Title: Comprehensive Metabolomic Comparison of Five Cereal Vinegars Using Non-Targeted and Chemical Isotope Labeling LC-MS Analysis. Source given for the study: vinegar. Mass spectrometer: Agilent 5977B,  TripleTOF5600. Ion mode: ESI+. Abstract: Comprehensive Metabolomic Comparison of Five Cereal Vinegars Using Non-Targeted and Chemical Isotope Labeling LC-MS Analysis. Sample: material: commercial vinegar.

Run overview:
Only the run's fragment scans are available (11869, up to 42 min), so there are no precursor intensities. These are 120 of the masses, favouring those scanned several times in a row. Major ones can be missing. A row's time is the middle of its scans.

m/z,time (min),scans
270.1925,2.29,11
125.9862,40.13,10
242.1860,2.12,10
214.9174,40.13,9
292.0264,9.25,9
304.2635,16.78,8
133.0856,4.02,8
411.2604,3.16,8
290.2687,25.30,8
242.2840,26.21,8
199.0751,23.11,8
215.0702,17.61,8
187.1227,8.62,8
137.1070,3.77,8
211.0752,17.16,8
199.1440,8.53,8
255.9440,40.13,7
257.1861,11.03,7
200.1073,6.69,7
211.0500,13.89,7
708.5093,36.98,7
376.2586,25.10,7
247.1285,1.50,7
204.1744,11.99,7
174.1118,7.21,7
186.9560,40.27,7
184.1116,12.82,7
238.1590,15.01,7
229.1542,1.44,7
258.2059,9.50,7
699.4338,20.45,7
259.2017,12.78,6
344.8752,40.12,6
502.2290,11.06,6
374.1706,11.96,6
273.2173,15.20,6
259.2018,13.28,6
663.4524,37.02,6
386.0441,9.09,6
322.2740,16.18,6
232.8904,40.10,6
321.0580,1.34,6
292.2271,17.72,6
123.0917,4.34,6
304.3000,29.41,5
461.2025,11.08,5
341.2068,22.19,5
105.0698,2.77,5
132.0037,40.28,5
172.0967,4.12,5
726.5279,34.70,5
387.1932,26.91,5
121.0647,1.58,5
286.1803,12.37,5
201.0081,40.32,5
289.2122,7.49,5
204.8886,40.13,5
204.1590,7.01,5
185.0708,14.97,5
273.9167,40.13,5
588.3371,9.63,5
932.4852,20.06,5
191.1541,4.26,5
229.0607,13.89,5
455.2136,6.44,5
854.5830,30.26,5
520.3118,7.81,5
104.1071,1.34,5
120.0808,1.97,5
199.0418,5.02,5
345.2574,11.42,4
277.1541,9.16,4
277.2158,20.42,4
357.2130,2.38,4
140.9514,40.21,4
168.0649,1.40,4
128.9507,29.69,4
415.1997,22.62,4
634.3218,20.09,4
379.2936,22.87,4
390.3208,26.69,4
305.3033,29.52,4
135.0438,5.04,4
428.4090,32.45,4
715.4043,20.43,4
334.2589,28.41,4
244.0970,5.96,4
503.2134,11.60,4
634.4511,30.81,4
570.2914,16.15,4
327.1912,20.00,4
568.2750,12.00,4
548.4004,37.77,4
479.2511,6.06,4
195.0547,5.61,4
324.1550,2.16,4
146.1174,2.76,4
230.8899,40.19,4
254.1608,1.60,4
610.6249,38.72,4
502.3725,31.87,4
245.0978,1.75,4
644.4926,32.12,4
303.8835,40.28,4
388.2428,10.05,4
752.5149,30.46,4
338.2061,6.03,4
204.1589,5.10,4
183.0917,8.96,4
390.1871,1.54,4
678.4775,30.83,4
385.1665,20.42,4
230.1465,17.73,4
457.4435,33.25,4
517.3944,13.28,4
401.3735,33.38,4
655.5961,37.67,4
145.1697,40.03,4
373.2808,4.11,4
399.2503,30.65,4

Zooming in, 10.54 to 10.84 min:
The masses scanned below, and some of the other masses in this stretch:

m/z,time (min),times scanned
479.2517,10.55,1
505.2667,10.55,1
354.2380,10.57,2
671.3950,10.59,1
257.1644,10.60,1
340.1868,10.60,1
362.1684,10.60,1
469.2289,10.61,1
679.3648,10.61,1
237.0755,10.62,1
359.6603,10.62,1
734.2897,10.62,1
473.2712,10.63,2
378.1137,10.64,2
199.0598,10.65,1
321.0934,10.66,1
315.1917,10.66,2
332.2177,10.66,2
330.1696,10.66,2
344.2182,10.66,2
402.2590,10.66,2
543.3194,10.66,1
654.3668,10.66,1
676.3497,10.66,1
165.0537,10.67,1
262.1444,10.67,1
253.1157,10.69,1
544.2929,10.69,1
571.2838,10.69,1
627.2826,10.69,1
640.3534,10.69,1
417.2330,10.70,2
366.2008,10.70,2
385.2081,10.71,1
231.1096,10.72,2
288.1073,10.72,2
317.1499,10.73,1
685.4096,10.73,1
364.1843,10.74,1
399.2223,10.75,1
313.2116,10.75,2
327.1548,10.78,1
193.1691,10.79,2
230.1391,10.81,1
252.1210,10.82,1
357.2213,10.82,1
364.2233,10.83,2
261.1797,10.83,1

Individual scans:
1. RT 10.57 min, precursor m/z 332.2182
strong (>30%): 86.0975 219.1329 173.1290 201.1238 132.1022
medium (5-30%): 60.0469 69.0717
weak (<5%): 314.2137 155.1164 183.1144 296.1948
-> Likely formula C15H29N3O5 ([M+H]+, ion C15H30N3O5+).
Assigned peaks:
219.1329: C9H19N2O4+ loss of C6H11NO
201.1238: C9H17N2O3+ loss of C6H13NO2
173.1290: C8H17N2O2+ loss of C7H13NO3
132.1022: C6H14NO2+
86.0975: C5H12N+
Structure candidates for C15H29N3O5 [M+H]+, most likely first:
0.11 Ile-Ser-Ile, CCC(C)C(N)C(=O)NC(CO)C(=O)NC(C(=O)O)C(C)CC
0.06 Leu-Ser-Leu, CC(C)CC(N)C(=O)NC(CO)C(=O)NC(CC(C)C)C(=O)O
0.04 Ile-Ser-Leu, CCC(C)C(N)C(=O)NC(CO)C(=O)NC(CC(C)C)C(=O)O
0.04 Leu-Ser-Ile, CCC(C)C(NC(=O)C(CO)NC(=O)C(N)CC(C)C)C(=O)O
0.75 other

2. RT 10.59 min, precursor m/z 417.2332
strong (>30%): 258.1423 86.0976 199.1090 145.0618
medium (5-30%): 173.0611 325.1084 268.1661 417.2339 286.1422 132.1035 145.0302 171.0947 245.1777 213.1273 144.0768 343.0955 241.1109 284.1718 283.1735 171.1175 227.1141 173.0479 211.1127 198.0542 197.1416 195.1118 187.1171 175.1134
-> Small ions: 171.1175 C13H15+, 86.0976 C5H12N+. No confident formula. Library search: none.

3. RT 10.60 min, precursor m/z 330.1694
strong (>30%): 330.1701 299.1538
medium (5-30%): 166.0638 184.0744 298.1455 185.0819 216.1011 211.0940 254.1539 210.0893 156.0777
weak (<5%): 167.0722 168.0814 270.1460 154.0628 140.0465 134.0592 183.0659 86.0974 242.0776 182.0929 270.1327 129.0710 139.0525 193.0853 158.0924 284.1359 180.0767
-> Formula C19H23NO4 ([M+H]+), rings plus double bonds: 9. No structure assigned.
Assigned peaks:
330.1701: C19H24NO4+ (precursor)
298.1455: C18H20NO3+ loss of CH4O
254.1539: C17H20NO+ loss of C2H4O3
216.1011: C13H14NO2+ loss of C6H10O2
185.0819: C9H13O4+ loss of C10H11N
183.0659: C9H11O4+ loss of C10H13N
168.0814: C12H10N+ loss of C7H14O4
134.0592: C8H8NO+ loss of C11H16O3

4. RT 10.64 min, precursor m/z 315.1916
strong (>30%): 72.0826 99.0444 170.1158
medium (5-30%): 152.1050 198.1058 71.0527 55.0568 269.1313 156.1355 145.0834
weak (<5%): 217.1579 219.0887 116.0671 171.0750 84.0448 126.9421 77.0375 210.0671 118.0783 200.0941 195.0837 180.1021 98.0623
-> Likely formula C15H26N2O5 ([M+H]+, ion C15H27N2O5+). Much of the strong signal is not assigned to this ion.

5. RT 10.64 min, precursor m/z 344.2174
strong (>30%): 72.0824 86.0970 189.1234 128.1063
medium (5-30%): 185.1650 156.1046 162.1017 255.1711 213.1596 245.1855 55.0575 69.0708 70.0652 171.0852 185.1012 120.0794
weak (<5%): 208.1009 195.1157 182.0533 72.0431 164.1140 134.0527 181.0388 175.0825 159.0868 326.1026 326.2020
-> Likely formula C16H29N3O5 ([M+H]+, ion C16H30N3O5+).
Assigned peaks:
255.1711: C13H23N2O3+ loss of C3H7NO2
245.1855: C12H25N2O3+ loss of C4H5NO2
213.1596: C11H21N2O2+ loss of C5H9NO3
189.1234: C8H17N2O3+ loss of C8H13NO2
185.1650: C10H21N2O+ loss of C6H9NO4
162.1017: C9H12N3+
128.1063: C7H14NO+
86.0970: C5H12N+
70.0652: C4H8N+
69.0708: C5H9+

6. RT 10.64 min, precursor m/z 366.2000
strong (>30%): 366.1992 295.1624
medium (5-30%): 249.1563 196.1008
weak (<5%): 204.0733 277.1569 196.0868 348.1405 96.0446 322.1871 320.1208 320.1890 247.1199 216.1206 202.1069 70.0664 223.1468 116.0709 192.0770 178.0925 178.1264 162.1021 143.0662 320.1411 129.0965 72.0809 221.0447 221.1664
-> Likely formula C16H29N3O5 ([M+Na]+, ion C16H29N3NaO5+). Another ion of the same compound would help confirm this.
Assigned peaks:
366.1992: C16H29N3NaO5+ (precursor)
295.1624: C13H24N2NaO4+ loss of C3H5NO
277.1569: C15H21N2O3+
249.1563: C12H22N2NaO2+ loss of C4H7NO3
216.1206: C8H19NNaO4+ loss of C8H10N2O
204.0733: C8H11N3NaO2+ loss of C8H18O3
202.1069: C9H16NO4+ loss of C7H13N2NaO
196.0868: C12H10N3+
96.0446: C5H6NO+

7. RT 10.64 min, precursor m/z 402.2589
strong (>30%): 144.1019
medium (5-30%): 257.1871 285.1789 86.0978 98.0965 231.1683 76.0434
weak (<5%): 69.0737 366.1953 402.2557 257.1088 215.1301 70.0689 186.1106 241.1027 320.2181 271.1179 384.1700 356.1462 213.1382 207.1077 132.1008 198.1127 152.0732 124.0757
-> Likely formula C19H35N3O6 ([M+H]+, ion C19H36N3O6+).
Assigned peaks:
402.2557: C19H36N3O6+ (precursor)
285.1789: C14H25N2O4+ loss of C5H11NO2
257.1871: C13H25N2O3+ loss of C6H11NO3
144.1019: C7H14NO2+
98.0965: C6H12N+
86.0978: C5H12N+

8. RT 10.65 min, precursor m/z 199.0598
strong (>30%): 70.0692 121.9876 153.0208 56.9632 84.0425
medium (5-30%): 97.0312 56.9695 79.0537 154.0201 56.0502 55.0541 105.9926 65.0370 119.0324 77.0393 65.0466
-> Small ions: 77.0393 C6H5+, 56.0502 C3H6N+, 55.0541 C4H7+. No confident formula. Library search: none.

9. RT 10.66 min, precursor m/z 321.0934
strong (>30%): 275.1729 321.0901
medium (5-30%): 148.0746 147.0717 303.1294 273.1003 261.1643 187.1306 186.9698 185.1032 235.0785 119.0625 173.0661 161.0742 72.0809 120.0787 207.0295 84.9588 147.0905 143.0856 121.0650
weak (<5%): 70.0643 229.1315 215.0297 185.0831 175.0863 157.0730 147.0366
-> Small ions: 143.0856 C11H11+, 72.0809 C4H10N+. No confident formula. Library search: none.

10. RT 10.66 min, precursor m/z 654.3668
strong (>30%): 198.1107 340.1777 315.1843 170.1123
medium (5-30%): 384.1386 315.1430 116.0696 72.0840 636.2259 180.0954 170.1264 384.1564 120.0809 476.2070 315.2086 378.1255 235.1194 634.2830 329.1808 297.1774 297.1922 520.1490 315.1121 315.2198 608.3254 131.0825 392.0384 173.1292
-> Small ions: 120.0809 C8H10N+, 116.0696 C5H10NO2+. No confident formula. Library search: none.

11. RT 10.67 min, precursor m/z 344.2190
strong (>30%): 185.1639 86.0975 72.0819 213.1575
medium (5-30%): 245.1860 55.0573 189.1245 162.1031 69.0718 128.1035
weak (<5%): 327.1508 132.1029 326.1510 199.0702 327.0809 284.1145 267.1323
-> Likely formula C16H29N3O5 ([M+H]+, ion C16H30N3O5+). Class: Carboxylic acids and derivatives.
Assigned peaks:
245.1860: C12H25N2O3+ loss of C4H5NO2
189.1245: C8H17N2O3+ loss of C8H13NO2
185.1639: C10H21N2O+ loss of C6H9NO4
162.1031: C9H12N3+
132.1029: C6H14NO2+
86.0975: C5H12N+
72.0819: C4H10N+

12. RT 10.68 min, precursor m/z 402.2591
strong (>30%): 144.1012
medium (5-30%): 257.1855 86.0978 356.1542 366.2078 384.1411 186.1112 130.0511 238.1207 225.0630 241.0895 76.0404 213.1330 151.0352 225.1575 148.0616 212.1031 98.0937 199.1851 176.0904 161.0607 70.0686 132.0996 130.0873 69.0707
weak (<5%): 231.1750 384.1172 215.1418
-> Ion formula probably C19H36N3O6+.
Assigned peaks:
257.1855: C13H25N2O3+ loss of C6H11NO3
231.1750: C16H23O+
212.1031: C9H14N3O3+ loss of C10H22O3
186.1112: C9H16NO3+
161.0607: C10H9O2+
151.0352: C3H7N2O5+
148.0616: C5H10NO4+
144.1012: C7H14NO2+
130.0873: C6H12NO2+
130.0511: C5H8NO3+
86.0978: C5H12N+
76.0404: C2H6NO2+
69.0707: C5H9+

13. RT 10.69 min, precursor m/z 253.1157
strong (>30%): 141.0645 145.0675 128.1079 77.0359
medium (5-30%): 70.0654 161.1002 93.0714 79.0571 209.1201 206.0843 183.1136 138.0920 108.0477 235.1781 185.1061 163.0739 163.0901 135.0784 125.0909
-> Small ions: 128.1079 C7H14NO+, 70.0654 C4H8N+. No confident formula. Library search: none.

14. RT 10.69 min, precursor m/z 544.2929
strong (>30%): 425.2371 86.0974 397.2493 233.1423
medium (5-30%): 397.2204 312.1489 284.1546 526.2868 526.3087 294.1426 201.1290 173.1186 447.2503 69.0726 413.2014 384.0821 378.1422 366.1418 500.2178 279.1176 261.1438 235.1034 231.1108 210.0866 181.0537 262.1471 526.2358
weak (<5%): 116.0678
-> Precursor loses H2O to 526.2868. Small ions: 86.0974 C5H12N+. No confident formula. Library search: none.

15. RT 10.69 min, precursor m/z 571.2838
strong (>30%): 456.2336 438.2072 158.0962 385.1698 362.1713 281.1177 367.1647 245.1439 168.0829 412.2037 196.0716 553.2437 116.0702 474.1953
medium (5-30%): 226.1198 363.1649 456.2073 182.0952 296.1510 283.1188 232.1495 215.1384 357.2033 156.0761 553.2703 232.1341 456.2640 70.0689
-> Small ions: 158.0962 C11H12N+, 116.0702 C5H10NO2+. Candidate ion formulas, none certain: C31H43N2O6S+ 0.13. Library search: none.

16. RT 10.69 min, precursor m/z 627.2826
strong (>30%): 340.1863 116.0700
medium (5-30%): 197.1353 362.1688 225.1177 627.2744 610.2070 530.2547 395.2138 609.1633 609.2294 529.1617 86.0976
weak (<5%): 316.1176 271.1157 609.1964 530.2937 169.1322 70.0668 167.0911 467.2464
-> Small ions: 116.0700 C5H10NO2+, 86.0976 C5H12N+. No confident formula. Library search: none.

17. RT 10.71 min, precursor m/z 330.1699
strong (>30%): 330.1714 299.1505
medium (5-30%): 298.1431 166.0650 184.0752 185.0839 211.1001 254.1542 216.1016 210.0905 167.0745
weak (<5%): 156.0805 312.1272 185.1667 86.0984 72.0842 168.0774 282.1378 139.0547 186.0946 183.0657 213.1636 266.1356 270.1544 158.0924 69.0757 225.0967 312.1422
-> Precursor loses CH4O to 298.1431. Candidate ion formulas, none certain: C19H24NO4+ 0.83. Assuming C19H24NO4+: fragments: 298.1431 C18H20NO3+, 254.1542 C17H20NO+, 216.1016 C13H14NO2+, 213.1636 C16H21+, 210.0905 C14H12NO+, 184.0752 C12H10NO+, 183.0657 C9H11O4+, 166.0650 C12H8N+, 156.0805 C11H10N+, 139.0547 C11H7+. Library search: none.

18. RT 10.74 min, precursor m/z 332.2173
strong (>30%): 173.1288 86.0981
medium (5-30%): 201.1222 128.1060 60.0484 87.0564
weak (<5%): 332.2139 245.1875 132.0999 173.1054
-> Likely formula C15H29N3O5 ([M+H]+, ion C15H30N3O5+). Class: Carboxylic acids and derivatives.
Assigned peaks:
201.1222: C9H17N2O3+ loss of C6H13NO2
173.1288: C8H17N2O2+ loss of C7H13NO3
128.1060: C7H14NO+
87.0564: C3H7N2O+
Structure candidates for C15H29N3O5 [M+H]+, most likely first:
0.16 Ser-Ile-Ile, CCC(C)C(NC(=O)C(NC(=O)C(N)CO)C(C)CC)C(=O)O
0.10 Ser-Ile-Leu, CCC(C)C(NC(=O)C(N)CO)C(=O)NC(CC(C)C)C(=O)O
0.04 Ser-Leu-Leu, CC(C)CC(NC(=O)C(CC(C)C)NC(=O)C(N)CO)C(=O)O
0.04 Ser-Leu-Ile, CCC(C)C(NC(=O)C(CC(C)C)NC(=O)C(N)CO)C(=O)O
0.66 other

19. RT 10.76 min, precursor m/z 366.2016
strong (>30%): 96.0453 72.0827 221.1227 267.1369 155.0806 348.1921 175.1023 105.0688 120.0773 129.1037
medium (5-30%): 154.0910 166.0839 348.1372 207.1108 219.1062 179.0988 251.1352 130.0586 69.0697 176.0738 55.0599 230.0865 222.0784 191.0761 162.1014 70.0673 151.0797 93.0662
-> Precursor loses H2O to 348.1921. Small ions: 96.0453 C5H6NO+, 69.0697 C5H9+. No confident formula. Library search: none.

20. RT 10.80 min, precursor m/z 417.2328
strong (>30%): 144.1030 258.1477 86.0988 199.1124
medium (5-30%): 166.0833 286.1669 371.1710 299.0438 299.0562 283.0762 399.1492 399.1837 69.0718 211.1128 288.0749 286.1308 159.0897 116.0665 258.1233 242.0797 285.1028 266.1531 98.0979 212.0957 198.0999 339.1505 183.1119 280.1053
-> Ion formula probably C18H33N4O7+. Another ion of the same compound would help confirm this.
Assigned peaks:
286.1669: C14H24NO5+ loss of C4H9N3O2
258.1477: C16H20NO2+
211.1128: C15H15O+
199.1124: C14H15O+
183.1119: C9H15N2O2+
166.0833: C4H12N3O4+
144.1030: C7H14NO2+

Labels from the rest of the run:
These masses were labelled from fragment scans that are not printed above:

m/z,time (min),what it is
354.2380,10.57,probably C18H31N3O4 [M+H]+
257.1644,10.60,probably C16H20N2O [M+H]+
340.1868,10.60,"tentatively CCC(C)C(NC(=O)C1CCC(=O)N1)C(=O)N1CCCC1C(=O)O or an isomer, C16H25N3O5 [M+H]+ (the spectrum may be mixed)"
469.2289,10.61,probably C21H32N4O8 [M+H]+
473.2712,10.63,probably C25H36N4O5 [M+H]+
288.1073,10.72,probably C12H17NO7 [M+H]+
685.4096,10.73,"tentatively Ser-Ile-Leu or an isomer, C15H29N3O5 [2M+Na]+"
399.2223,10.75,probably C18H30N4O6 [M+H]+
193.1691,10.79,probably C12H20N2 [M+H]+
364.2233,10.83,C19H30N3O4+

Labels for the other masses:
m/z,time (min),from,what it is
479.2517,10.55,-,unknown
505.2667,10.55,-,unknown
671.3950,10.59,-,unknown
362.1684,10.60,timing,probably [M+Na]+ of the molecule that gives 340.1868 (tentatively CCC(C)C(NC(=O)C1CCC(=O)N1)C(=O)N1CCCC1C(=O)O or an isomer)
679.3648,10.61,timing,probably [2M+H]+ of the molecule that gives 340.1868 (tentatively CCC(C)C(NC(=O)C1CCC(=O)N1)C(=O)N1CCCC1C(=O)O or an isomer)
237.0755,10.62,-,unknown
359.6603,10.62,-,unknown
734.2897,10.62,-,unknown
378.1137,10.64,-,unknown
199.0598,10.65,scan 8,unknown
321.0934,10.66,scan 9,unknown
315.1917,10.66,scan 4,probably C15H26N2O5 [M+H]+ (the spectrum may be mixed)
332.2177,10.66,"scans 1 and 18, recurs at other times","probably C15H29N3O5 [M+H]+ (perhaps background, or a peak's tail)"
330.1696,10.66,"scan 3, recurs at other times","probably C19H23NO4 [M+H]+ (perhaps background, or a peak's tail)"
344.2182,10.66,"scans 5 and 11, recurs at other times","probably C16H29N3O5 [M+H]+ (perhaps background, or a peak's tail)"
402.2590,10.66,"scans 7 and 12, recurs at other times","probably C19H35N3O6 [M+H]+ (perhaps background, or a peak's tail)"
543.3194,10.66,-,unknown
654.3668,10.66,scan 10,unknown
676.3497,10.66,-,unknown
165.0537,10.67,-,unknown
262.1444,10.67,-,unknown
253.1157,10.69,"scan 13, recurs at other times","unknown (perhaps background, or a peak's tail)"
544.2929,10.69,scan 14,unknown
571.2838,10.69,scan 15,unknown
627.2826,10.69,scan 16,unknown
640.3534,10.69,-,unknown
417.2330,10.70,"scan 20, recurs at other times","tentatively C18H33N4O7+ (perhaps background, or a peak's tail)"
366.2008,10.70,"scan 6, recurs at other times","probably C16H29N3O5 [M+Na]+ (perhaps background, or a peak's tail)"
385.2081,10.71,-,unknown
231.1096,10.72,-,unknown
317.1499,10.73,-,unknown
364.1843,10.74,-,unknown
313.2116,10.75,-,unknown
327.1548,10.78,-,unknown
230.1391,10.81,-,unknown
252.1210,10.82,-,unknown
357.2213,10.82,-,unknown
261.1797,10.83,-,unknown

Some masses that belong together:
- At 10.60 min, 3 masses probably come from one molecule, tentatively CCC(C)C(NC(=O)C1CCC(=O)N1)C(=O)N1CCCC1C(=O)O or an isomer (C16H25N3O5): 340.1868 [M+H]+, 362.1684 [M+Na]+ and 679.3648 [2M+H]+.